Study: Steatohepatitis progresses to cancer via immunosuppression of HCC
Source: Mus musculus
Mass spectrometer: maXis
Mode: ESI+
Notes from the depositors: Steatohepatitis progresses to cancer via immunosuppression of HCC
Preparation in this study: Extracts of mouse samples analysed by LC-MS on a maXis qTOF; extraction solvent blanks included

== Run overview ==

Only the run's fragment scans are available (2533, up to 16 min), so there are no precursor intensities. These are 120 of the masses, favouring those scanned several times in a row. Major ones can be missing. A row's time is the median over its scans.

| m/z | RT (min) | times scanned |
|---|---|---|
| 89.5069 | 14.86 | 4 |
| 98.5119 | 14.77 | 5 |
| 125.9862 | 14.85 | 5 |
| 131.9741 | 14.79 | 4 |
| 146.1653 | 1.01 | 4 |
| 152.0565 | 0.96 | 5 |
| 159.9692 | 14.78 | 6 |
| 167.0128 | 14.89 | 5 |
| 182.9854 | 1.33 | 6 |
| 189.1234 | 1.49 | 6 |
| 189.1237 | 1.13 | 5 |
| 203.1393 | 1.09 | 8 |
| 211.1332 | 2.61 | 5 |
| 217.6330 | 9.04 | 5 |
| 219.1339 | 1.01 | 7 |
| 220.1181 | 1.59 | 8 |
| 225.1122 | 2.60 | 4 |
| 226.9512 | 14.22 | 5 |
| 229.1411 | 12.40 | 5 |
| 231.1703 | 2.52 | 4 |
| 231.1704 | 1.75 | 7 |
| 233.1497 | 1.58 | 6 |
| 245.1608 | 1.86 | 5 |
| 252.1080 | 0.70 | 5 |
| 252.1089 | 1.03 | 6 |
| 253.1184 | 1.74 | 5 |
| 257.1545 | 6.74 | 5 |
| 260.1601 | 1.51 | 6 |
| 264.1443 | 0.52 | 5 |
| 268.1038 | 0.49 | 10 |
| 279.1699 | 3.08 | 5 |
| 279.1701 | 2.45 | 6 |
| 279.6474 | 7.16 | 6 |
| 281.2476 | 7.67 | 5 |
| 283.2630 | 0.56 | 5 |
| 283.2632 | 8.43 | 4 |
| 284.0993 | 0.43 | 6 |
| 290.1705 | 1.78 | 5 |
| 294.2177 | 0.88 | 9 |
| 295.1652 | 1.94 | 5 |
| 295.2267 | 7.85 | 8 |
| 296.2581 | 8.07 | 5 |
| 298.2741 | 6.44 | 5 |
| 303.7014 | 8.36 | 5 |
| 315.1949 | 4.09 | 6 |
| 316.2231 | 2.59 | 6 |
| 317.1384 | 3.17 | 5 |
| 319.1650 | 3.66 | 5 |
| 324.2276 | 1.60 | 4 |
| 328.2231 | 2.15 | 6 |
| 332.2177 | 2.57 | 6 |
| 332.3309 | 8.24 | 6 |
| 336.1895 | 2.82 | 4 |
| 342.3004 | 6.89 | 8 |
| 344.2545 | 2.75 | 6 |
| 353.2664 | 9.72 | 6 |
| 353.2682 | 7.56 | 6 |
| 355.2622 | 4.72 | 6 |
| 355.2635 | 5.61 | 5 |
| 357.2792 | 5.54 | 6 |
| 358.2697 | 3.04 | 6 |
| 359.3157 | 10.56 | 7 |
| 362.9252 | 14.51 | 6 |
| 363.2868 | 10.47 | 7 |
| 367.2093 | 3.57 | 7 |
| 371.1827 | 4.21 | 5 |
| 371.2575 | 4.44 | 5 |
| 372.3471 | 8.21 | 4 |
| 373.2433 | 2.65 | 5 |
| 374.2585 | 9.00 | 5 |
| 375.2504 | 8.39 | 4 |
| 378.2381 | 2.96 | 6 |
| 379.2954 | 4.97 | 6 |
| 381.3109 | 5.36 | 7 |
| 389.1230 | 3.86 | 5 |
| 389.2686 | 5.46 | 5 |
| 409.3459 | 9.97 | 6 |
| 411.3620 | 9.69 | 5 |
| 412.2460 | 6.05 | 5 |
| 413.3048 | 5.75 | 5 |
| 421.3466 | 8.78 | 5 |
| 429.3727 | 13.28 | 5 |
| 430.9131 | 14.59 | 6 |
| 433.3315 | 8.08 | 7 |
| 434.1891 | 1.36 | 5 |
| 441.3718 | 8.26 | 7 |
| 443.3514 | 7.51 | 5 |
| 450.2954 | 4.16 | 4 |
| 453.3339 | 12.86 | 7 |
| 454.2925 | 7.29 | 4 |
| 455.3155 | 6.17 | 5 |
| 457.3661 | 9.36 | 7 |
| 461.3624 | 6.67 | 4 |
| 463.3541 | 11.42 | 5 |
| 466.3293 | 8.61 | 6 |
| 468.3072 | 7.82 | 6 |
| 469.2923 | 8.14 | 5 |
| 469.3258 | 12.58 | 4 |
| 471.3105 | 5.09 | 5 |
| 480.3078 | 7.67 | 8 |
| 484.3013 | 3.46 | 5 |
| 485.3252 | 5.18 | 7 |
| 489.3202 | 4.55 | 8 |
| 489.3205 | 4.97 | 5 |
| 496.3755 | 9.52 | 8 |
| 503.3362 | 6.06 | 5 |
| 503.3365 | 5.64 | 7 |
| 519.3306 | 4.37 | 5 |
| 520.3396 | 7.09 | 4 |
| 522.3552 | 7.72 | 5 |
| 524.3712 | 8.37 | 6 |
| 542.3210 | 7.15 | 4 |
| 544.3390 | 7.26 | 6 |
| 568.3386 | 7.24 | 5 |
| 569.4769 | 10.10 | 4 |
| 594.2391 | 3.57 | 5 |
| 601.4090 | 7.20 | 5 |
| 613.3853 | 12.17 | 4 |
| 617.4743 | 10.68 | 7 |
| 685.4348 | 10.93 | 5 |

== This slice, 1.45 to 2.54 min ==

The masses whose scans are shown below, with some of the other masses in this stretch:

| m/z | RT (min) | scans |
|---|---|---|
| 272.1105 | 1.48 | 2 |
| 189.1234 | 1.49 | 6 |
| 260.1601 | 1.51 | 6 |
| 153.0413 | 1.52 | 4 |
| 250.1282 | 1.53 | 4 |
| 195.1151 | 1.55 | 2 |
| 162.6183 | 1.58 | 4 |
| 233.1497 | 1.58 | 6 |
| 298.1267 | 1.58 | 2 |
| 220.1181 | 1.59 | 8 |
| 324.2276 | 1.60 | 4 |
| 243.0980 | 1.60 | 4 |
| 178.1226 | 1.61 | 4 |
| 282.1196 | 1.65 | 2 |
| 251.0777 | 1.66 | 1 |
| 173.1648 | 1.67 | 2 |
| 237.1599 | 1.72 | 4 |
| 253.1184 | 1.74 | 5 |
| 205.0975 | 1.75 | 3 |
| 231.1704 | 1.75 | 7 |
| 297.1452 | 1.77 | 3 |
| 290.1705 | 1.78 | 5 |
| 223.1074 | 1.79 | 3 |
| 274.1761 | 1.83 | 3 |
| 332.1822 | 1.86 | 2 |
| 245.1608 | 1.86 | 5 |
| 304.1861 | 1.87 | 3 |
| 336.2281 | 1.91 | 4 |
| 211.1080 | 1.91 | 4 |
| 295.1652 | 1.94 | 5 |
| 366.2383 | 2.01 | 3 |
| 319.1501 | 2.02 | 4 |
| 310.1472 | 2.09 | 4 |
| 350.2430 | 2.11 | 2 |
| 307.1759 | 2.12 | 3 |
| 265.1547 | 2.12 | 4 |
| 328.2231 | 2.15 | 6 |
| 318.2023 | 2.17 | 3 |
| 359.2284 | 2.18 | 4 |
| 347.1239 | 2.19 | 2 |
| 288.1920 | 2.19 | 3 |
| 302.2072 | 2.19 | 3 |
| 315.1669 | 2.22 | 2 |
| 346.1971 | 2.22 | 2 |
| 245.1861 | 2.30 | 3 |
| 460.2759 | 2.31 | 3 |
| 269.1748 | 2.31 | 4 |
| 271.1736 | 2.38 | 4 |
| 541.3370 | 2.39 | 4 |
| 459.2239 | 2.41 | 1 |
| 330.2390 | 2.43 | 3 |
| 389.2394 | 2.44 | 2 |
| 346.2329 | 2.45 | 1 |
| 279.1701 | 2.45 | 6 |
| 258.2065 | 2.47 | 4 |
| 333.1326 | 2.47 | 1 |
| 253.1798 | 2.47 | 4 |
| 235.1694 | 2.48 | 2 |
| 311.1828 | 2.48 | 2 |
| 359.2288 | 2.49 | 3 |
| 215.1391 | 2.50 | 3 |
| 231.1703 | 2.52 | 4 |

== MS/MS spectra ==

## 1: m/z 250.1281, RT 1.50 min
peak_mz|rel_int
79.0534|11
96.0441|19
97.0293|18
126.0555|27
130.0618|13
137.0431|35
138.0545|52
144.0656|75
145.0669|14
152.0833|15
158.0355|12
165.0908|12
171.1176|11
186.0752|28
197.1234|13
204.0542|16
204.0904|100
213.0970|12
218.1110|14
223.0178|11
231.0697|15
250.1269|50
Ion C10H20NO6+, likely [M+H]+ of C10H19NO6; structure open. A better scan would help confirm this. Estimated probability 0.76.
Candidates for C10H19NO6 [M+H]+, with the chance of each: CCOC1OC(CO)C(O)C(O)C1NC(C)=O, p=0.17; COC1OC(CO)C(O)C(OC)C1NC(C)=O, p=0.08; something else, p=0.75
Assigned peaks: m/z 79.0534 C6H7+; m/z 96.0441 C5H6NO+; m/z 97.0293 C5H5O2+; m/z 126.0555 C6H8NO2+; m/z 137.0431 C4H9O5+; m/z 138.0545 C7H8NO2+; m/z 144.0656 C6H10NO3+; m/z 186.0752 C8H12NO4+; m/z 250.1269 precursor

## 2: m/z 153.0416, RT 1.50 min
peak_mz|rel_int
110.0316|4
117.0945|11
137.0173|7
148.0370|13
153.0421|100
Composition C5H5N4O2+; not identified further. A better scan would help confirm this.

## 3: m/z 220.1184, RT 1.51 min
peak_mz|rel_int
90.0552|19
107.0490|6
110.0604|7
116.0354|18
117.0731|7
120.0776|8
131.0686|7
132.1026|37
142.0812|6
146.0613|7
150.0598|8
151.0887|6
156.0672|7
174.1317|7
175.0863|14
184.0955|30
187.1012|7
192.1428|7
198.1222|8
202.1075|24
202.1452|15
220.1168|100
Ion formula probably C9H18NO5+. Estimated probability 0.86.
Candidates for C9H17NO5 [M+H]+, with the chance of each: pantothenic acid, CC(C)(CO)C(O)C(=O)NCCC(=O)O, p=0.35; Hyacinthacine c2, OCC1CC(O)C2C(O)C(O)C(CO)N12, p=0.04; something else, p=0.61
Assigned peaks: m/z 90.0552 C3H8NO2+; m/z 107.0490 C7H7O+; m/z 110.0604 C6H8NO+; m/z 116.0354 C4H6NO3+; m/z 131.0686 C6H11O3+ (C3H7NO2 lost); m/z 132.1026 C6H14NO2+ (C3H4O3 lost); m/z 184.0955 C9H14NO3+ (2 H2O lost); m/z 202.1075 C9H16NO4+ (H2O lost); m/z 220.1168 precursor

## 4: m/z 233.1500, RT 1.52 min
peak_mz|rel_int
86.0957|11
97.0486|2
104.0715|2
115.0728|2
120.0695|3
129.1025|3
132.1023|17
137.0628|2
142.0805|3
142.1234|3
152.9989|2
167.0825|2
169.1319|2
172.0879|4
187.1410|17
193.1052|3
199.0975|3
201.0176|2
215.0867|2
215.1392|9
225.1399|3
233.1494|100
Ion formula probably C10H21N2O4+. Estimated probability 0.67. Class: Carboxylic acids and derivatives.
Candidates for C10H20N2O4 [M+H]+, with the chance of each: 2-[(3-amino-2-hydroxybutanoyl)amino]-4-methylpentanoic acid, CC(C)CC(NC(=O)C(O)C(C)N)C(=O)O, p=0.14; Threonylleucine, CC(C)CC(NC(=O)C(N)C(C)O)C(=O)O, p=0.10; Thr-Ile, CCC(C)C(NC(=O)C(N)C(C)O)C(=O)O, p=0.04; something else, p=0.72
Assigned peaks: m/z 86.0957 C5H12N+; m/z 104.0715 C4H10NO2+; m/z 129.1025 C6H13N2O+; m/z 132.1023 C6H14NO2+; m/z 142.1234 C8H16NO+ (C2H5NO3 lost); m/z 167.0825 C8H11N2O2+; m/z 169.1319 C9H17N2O+ (CH2O2 + H2O lost); m/z 215.1392 C10H19N2O3+ (H2O lost); m/z 233.1494 precursor

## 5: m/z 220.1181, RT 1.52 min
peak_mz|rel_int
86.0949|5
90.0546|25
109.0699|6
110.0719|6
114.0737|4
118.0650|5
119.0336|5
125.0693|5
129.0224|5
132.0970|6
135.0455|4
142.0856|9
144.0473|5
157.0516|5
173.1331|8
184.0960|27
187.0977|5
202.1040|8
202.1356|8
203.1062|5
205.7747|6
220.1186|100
Tentatively pantothenic acid, CC(C)(CO)C(O)C(=O)NCCC(=O)O (C9H17NO5, [M+H]+).

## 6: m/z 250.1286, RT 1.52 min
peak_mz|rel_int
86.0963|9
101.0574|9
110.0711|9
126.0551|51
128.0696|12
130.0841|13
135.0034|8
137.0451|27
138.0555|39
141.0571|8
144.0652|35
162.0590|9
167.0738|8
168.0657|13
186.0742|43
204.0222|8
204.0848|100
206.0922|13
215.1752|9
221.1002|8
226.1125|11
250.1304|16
Tentatively CCOC1OC(CO)C(O)C(O)C1NC(C)=O (C10H19NO6, [M+H]+). Estimated probability 0.57. Class: Organooxygen compounds. A better scan would help confirm this.
Candidates for C10H19NO6 [M+H]+, with the chance of each: CCOC1OC(CO)C(O)C(O)C1NC(C)=O, p=0.57; something else, p=0.43
Assigned peaks: m/z 86.0963 C5H12N+; m/z 126.0551 C6H8NO2+; m/z 128.0696 C6H10NO2+; m/z 137.0451 C4H9O5+; m/z 138.0555 C7H8NO2+; m/z 144.0652 C6H10NO3+; m/z 168.0657 C8H10NO3+; m/z 186.0742 C8H12NO4+; m/z 204.0848 C8H14NO5+ (C2H6O lost); m/z 221.1002 C9H17O6+ (CH3N lost); m/z 250.1304 precursor

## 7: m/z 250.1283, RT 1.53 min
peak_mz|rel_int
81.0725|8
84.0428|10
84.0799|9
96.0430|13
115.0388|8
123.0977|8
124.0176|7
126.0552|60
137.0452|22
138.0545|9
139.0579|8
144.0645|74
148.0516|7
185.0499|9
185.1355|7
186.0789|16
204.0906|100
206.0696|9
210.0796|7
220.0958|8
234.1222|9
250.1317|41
Composition C10H20NO6+; not identified further. Estimated probability 0.93. Class: Organooxygen compounds. A better scan would help confirm this.
Assigned peaks: m/z 84.0428 C4H6NO+; m/z 84.0799 C5H10N+; m/z 96.0430 C5H6NO+; m/z 115.0388 C5H7O3+; m/z 126.0552 C6H8NO2+; m/z 137.0452 C4H9O5+; m/z 138.0545 C7H8NO2+; m/z 144.0645 C6H10NO3+

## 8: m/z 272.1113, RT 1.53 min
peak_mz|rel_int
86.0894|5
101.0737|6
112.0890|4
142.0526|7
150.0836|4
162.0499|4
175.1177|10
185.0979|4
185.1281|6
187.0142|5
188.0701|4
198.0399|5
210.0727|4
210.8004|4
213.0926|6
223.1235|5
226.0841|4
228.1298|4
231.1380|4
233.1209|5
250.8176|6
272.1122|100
Comes out with scan 6, and together they fit one molecule, C10H19NO6, as [M+H]+ there and [M+Na]+ here. The ion is then C10H19NNaO6+.

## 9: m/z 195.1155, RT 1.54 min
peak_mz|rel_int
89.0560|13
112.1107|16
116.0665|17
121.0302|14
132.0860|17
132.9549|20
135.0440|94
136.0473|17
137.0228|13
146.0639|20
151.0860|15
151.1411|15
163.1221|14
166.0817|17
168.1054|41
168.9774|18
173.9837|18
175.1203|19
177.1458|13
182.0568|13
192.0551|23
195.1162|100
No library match. Formula: undetermined. Losses from the precursor: HCN to 168.1054.

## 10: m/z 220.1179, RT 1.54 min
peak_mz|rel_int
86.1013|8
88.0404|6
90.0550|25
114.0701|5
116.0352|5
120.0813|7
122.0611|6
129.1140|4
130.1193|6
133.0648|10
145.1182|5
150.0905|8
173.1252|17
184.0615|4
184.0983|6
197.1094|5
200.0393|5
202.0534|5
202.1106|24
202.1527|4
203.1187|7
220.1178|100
Tentatively pantothenic acid, CC(C)(CO)C(O)C(=O)NCCC(=O)O (C9H17NO5, [M+H]+).

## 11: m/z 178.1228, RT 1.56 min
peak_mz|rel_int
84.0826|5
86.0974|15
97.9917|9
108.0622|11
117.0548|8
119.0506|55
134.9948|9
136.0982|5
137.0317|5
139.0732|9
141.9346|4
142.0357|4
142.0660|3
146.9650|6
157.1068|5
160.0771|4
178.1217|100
Ion C11H16NO+, likely [M+H]+ of C11H15NO; structure open. A better scan would help confirm this. Estimated probability 0.81.
Assigned peaks: m/z 86.0974 C5H12N+ (C6H4O lost); m/z 119.0506 C8H7O+ (C3H9N lost); m/z 178.1217 precursor

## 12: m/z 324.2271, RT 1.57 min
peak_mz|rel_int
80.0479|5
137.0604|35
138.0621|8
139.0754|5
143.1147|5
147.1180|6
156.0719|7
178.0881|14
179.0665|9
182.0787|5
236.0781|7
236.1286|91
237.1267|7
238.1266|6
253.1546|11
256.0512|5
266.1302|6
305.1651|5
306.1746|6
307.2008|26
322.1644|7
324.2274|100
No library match. Ranked ion formulas (unconfirmed): C17H30N3O3+ 0.93. Top candidate: [M+H]+ of C17H29N3O3. If C17H30N3O3+: assigned product ions: 307.2008 C17H27N2O3+, 253.1546 C13H21N2O3+, 236.1286 C13H18NO3+, 178.0881 C10H12NO2+, 147.1180 C11H15+, 139.0754 C8H11O2+, 137.0604 C8H9O2+, 80.0479 C5H6N+. Losses from the precursor: NH3 to 307.2008.

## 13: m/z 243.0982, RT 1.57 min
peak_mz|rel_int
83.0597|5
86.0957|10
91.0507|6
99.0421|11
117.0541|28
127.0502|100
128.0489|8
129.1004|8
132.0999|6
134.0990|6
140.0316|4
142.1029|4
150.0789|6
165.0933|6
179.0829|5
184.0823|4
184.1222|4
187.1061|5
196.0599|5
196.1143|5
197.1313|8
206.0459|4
Ion C10H15N2O5+, likely [M+H]+ of C10H14N2O5; structure open. Estimated probability 0.90.
Candidates for C10H14N2O5 [M+H]+, with the chance of each: Thymidine, Cc1cn(C2CC(O)C(CO)O2)c(=O)[nH]c1=O, p=0.20; Cc1cn(C2OCC(O)C2CO)c(=O)nc1O, p=0.04; something else, p=0.76
Assigned peaks: m/z 83.0597 C4H7N2+; m/z 86.0957 C5H12N+; m/z 91.0507 C2H7N2O2+; m/z 117.0541 C5H9O3+; m/z 127.0502 C5H7N2O2+; m/z 128.0489 C9H6N+; m/z 129.1004 C6H13N2O+; m/z 179.0829 C9H11N2O2+ (CH2O2 + H2O lost); m/z 187.1061 C8H15N2O3+ (C2O2 lost); m/z 196.0599 C9H10NO4+ (CH5NO lost)

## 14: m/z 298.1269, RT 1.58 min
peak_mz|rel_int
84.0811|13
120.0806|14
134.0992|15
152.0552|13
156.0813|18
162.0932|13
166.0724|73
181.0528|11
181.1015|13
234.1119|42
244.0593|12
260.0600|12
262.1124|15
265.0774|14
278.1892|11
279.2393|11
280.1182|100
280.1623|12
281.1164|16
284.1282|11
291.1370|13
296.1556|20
Ion C14H20NO6+, likely [M+H]+ of C14H19NO6; structure open. A better scan would help confirm this. Estimated probability 0.72.
Assigned peaks: m/z 84.0811 C5H10N+; m/z 120.0806 C8H10N+; m/z 152.0552 C4H10NO5+; m/z 156.0813 C11H10N+; m/z 166.0724 C5H12NO5+; m/z 234.1119 C13H16NO3+ (CH2O2 + H2O lost); m/z 280.1182 C14H18NO5+ (H2O lost)

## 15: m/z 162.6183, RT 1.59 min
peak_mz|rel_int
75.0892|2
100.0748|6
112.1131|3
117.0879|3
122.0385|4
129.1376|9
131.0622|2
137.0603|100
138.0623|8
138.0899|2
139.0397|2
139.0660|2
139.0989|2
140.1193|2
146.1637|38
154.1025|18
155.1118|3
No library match. Formula: undetermined.

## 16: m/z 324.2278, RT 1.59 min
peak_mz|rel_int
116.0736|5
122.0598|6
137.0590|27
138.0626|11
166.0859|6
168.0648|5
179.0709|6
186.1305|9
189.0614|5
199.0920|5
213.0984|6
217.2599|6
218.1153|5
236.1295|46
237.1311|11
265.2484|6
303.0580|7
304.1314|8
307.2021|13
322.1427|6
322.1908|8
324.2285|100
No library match. Ranked ion formulas (unconfirmed): C17H30N3O3+ 0.82. Top candidate: [M+H]+ of C17H29N3O3. If C17H30N3O3+: fragment formulas: 307.2021 C17H27N2O3+, 236.1295 C13H18NO3+, 179.0709 C10H11O3+, 168.0648 C8H10NO3+, 166.0859 C9H12NO2+, 137.0590 C8H9O2+, 122.0598 C7H8NO+. Losses from the precursor: NH3 to 307.2021.

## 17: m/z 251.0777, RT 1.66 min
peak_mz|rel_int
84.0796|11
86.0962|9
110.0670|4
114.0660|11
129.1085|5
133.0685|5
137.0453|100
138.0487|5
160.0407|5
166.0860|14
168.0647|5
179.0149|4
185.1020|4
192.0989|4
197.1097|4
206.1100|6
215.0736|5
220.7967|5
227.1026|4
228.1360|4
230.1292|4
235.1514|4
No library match. Formula: undetermined. Fragments with one fitting formula: 86.0962 C5H12N+, 84.0796 C5H10N+.

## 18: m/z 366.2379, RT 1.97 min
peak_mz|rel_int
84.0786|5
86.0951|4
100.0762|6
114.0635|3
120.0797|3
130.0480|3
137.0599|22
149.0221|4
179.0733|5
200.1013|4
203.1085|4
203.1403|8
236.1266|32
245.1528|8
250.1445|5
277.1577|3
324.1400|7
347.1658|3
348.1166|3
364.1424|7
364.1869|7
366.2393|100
Ion C19H32N3O4+, likely [M+H]+ of C19H31N3O4; structure open. A better scan would help confirm this. Estimated probability 0.72.
Assigned peaks: m/z 86.0951 C5H12N+; m/z 100.0762 C5H10NO+; m/z 120.0797 C8H10N+; m/z 137.0599 C8H9O2+; m/z 200.1013 C8H14N3O3+; m/z 203.1085 C13H15O2+; m/z 203.1403 C9H19N2O3+; m/z 236.1266 C13H18NO3+; m/z 245.1528 C16H21O2+; m/z 250.1445 C14H20NO3+; m/z 366.2393 precursor

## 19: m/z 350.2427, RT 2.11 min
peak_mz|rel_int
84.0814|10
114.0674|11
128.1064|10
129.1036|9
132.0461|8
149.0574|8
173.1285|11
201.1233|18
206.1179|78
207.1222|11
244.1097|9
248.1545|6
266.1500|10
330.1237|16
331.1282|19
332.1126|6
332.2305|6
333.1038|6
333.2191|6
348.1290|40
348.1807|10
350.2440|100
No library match. Formula: undetermined. Fragments with one fitting formula: 129.1036 C6H13N2O+, 84.0814 C5H10N+.

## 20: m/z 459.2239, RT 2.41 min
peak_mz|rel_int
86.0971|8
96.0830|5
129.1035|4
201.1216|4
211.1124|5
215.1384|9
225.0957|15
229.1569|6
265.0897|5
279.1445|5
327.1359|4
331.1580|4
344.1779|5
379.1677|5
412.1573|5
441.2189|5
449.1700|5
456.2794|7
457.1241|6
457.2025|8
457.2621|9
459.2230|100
Ion formula probably C23H31N4O6+. Another ion of the same compound would help confirm this. Estimated probability 0.70.
Assigned peaks: m/z 86.0971 C5H12N+; m/z 129.1035 C6H13N2O+; m/z 201.1216 C9H17N2O3+; m/z 211.1124 C15H15O+; m/z 215.1384 C10H19N2O3+; m/z 279.1445 C13H19N4O3+; m/z 327.1359 C18H19N2O4+; m/z 379.1677 C22H23N2O4+; m/z 459.2230 precursor

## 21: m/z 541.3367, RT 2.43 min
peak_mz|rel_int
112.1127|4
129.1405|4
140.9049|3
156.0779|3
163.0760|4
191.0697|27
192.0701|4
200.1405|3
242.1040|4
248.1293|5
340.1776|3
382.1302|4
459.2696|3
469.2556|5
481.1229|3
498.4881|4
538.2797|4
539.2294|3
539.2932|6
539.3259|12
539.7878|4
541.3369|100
Ion formula probably C30H45N4O5+. A better scan would help confirm this. Estimated probability 0.72.
Assigned peaks: m/z 112.1127 C7H14N+; m/z 163.0760 C10H11O2+; m/z 191.0697 C11H11O3+; m/z 242.1040 C11H16NO5+; m/z 248.1293 C14H18NO3+; m/z 541.3369 precursor

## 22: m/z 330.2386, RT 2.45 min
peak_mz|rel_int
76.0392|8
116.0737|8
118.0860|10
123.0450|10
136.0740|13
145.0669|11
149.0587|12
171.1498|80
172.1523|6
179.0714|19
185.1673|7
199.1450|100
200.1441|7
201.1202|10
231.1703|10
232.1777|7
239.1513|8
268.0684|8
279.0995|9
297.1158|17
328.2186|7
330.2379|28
Ion formula probably C16H32N3O4+. Estimated probability 0.57.
Candidates for C16H31N3O4 [M+H]+, with the chance of each: COC(=O)C(NC(=O)C(NC(=O)C(N)C(C)C)C(C)C)C(C)C, p=0.05; Val-Val-Ile, CCC(C)C(NC(=O)C(NC(=O)C(N)C(C)C)C(C)C)C(=O)O, p=0.04; CCCCNC(=O)C(C)N(C(=O)C(N)CCCC)C(C)C(=O)O, p=0.04; something else, p=0.87
Assigned peaks: m/z 76.0392 C2H6NO2+; m/z 118.0860 C5H12NO2+; m/z 123.0450 C7H7O2+; m/z 136.0740 C8H10NO+; m/z 149.0587 C9H9O2+; m/z 171.1498 C9H19N2O+; m/z 179.0714 C10H11O3+; m/z 199.1450 C10H19N2O2+; m/z 200.1441 C14H18N+; m/z 231.1703 C11H23N2O3+ (C5H9NO lost); m/z 330.2379 precursor

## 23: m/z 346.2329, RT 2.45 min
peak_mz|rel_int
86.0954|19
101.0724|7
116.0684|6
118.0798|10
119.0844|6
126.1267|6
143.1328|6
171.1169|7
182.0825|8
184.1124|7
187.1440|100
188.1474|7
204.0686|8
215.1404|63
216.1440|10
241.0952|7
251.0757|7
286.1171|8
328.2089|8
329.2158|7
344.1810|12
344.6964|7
Ion C16H32N3O5+, likely [M+H]+ of C16H31N3O5; structure open. A better scan would help confirm this. Estimated probability 0.84.
Assigned peaks: m/z 86.0954 C5H12N+; m/z 101.0724 C4H9N2O+; m/z 119.0844 C9H11+; m/z 126.1267 C8H16N+; m/z 171.1169 C13H15+; m/z 182.0825 C9H12NO3+; m/z 184.1124 C13H14N+; m/z 187.1440 C9H19N2O2+; m/z 215.1404 C10H19N2O3+

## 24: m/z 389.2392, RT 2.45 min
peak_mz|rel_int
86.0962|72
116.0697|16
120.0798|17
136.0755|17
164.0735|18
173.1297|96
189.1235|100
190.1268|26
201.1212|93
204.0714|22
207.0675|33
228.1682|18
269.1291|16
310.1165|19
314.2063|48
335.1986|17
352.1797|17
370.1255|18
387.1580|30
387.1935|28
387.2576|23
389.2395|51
Ion formula probably C17H33N4O6+. Estimated probability 0.57.
Candidates for C17H32N4O6 [M+H]+, with the chance of each: CCC(C)C(NC(=O)C(N)CO)C(=O)NC(C(=O)NC(C)C(=O)O)C(C)C, p=0.14; something else, p=0.86
Assigned peaks: m/z 86.0962 C5H12N+; m/z 116.0697 C5H10NO2+; m/z 120.0798 C8H10N+; m/z 136.0755 C8H10NO+; m/z 173.1297 C8H17N2O2+; m/z 189.1235 C8H17N2O3+; m/z 201.1212 C9H17N2O3+; m/z 228.1682 C11H22N3O2+; m/z 314.2063 C15H28N3O4+ (C2H5NO2 lost); m/z 389.2395 precursor

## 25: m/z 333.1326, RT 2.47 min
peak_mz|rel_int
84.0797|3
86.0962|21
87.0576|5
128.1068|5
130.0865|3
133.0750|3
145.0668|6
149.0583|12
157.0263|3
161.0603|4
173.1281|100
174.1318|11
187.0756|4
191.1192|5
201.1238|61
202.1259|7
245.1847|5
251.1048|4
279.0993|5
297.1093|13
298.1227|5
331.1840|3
Likely calcium adduct ion: CaC12H25N2O6+. Estimated probability 0.50.

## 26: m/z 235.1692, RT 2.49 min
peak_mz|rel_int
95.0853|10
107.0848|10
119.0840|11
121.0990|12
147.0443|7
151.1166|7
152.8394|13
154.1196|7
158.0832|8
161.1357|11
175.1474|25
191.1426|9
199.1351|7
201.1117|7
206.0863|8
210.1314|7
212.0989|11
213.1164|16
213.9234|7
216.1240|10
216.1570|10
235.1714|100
Composition C15H23O2+; not identified further.

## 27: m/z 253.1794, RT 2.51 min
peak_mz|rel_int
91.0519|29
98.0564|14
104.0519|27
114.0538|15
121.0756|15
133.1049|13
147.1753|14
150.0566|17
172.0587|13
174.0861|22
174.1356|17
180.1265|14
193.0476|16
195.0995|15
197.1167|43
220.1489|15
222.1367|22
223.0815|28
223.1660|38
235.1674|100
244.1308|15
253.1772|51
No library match. Formula: undetermined. Losses from the precursor: H2O to 235.1674, CH5N to 222.1367, C4H8 to 197.1167.

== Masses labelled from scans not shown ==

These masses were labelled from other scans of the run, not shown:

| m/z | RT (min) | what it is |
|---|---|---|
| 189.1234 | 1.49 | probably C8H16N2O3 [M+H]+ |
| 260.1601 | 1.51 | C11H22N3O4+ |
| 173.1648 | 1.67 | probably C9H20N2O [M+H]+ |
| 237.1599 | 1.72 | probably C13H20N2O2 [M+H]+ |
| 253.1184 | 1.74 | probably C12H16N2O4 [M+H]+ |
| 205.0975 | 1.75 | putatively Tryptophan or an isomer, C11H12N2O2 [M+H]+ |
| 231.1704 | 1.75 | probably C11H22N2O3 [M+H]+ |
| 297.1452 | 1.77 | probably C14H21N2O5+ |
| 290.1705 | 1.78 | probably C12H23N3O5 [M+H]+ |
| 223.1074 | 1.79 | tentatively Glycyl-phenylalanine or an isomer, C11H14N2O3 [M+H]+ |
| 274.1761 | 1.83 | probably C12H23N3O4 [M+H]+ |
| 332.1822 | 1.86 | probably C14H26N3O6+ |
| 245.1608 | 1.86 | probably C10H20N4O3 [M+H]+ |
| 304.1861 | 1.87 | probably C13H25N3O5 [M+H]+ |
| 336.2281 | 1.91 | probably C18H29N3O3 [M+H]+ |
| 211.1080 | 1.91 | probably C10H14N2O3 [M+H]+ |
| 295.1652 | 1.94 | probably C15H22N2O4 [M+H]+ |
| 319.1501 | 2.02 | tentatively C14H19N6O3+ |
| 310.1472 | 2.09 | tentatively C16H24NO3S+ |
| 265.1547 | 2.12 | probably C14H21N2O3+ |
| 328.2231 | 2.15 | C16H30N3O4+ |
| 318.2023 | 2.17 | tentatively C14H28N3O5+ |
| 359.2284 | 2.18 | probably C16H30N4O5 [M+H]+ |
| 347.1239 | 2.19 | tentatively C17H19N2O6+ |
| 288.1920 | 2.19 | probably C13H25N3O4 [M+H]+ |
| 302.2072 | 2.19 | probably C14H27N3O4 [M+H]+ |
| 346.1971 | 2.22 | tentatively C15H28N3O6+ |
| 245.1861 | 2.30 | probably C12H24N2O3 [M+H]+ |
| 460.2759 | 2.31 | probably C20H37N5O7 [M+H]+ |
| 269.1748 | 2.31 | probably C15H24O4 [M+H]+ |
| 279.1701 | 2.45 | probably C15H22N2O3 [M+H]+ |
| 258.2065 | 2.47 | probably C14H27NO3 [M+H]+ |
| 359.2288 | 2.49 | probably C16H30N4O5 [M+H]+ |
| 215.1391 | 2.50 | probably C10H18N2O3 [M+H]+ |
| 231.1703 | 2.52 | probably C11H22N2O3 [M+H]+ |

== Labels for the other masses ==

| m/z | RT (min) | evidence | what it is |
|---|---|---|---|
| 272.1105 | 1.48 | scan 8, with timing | probably [M+Na]+ of the molecule that gives 250.1282 (tentatively CCOC1OC(CO)C(O)C(O)C1NC(C)=O) |
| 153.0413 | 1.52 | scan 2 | probably C5H5N4O2+ |
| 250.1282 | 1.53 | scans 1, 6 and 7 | tentatively CCOC1OC(CO)C(O)C(O)C1NC(C)=O, C10H19NO6 [M+H]+ |
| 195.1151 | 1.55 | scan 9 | unknown |
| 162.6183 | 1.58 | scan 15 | unknown |
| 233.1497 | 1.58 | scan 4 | tentatively C10H21N2O4+ |
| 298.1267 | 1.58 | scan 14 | probably C14H19NO6 [M+H]+ |
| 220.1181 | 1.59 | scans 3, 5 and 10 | tentatively pantothenic acid, C9H17NO5 [M+H]+ |
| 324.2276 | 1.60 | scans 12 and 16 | unknown |
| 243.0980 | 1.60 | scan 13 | probably C10H14N2O5 [M+H]+ |
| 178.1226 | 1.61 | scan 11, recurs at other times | probably C11H15NO [M+H]+ (perhaps background, or a peak's tail) |
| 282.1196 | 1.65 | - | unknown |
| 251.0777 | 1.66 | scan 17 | unknown |
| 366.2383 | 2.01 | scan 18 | probably C19H31N3O4 [M+H]+ |
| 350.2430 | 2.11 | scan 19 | unknown |
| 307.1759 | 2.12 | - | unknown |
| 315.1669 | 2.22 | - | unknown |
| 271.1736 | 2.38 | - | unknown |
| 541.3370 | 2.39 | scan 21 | tentatively C30H45N4O5+ |
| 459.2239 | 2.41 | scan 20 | tentatively C23H31N4O6+ |
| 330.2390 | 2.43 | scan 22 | tentatively C16H32N3O4+ |
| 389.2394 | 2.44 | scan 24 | tentatively C17H33N4O6+ |
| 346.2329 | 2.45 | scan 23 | probably C16H31N3O5 [M+H]+ |
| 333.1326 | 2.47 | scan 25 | probably a calcium adduct ion |
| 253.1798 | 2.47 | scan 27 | unknown |
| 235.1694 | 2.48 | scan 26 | probably C15H23O2+ |
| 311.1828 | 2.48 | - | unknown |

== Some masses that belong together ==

- At 1.53 min, 2 masses probably come from one molecule, tentatively CCOC1OC(CO)C(O)C(O)C1NC(C)=O (C10H19NO6): 250.1282 [M+H]+ and 272.1105 [M+Na]+.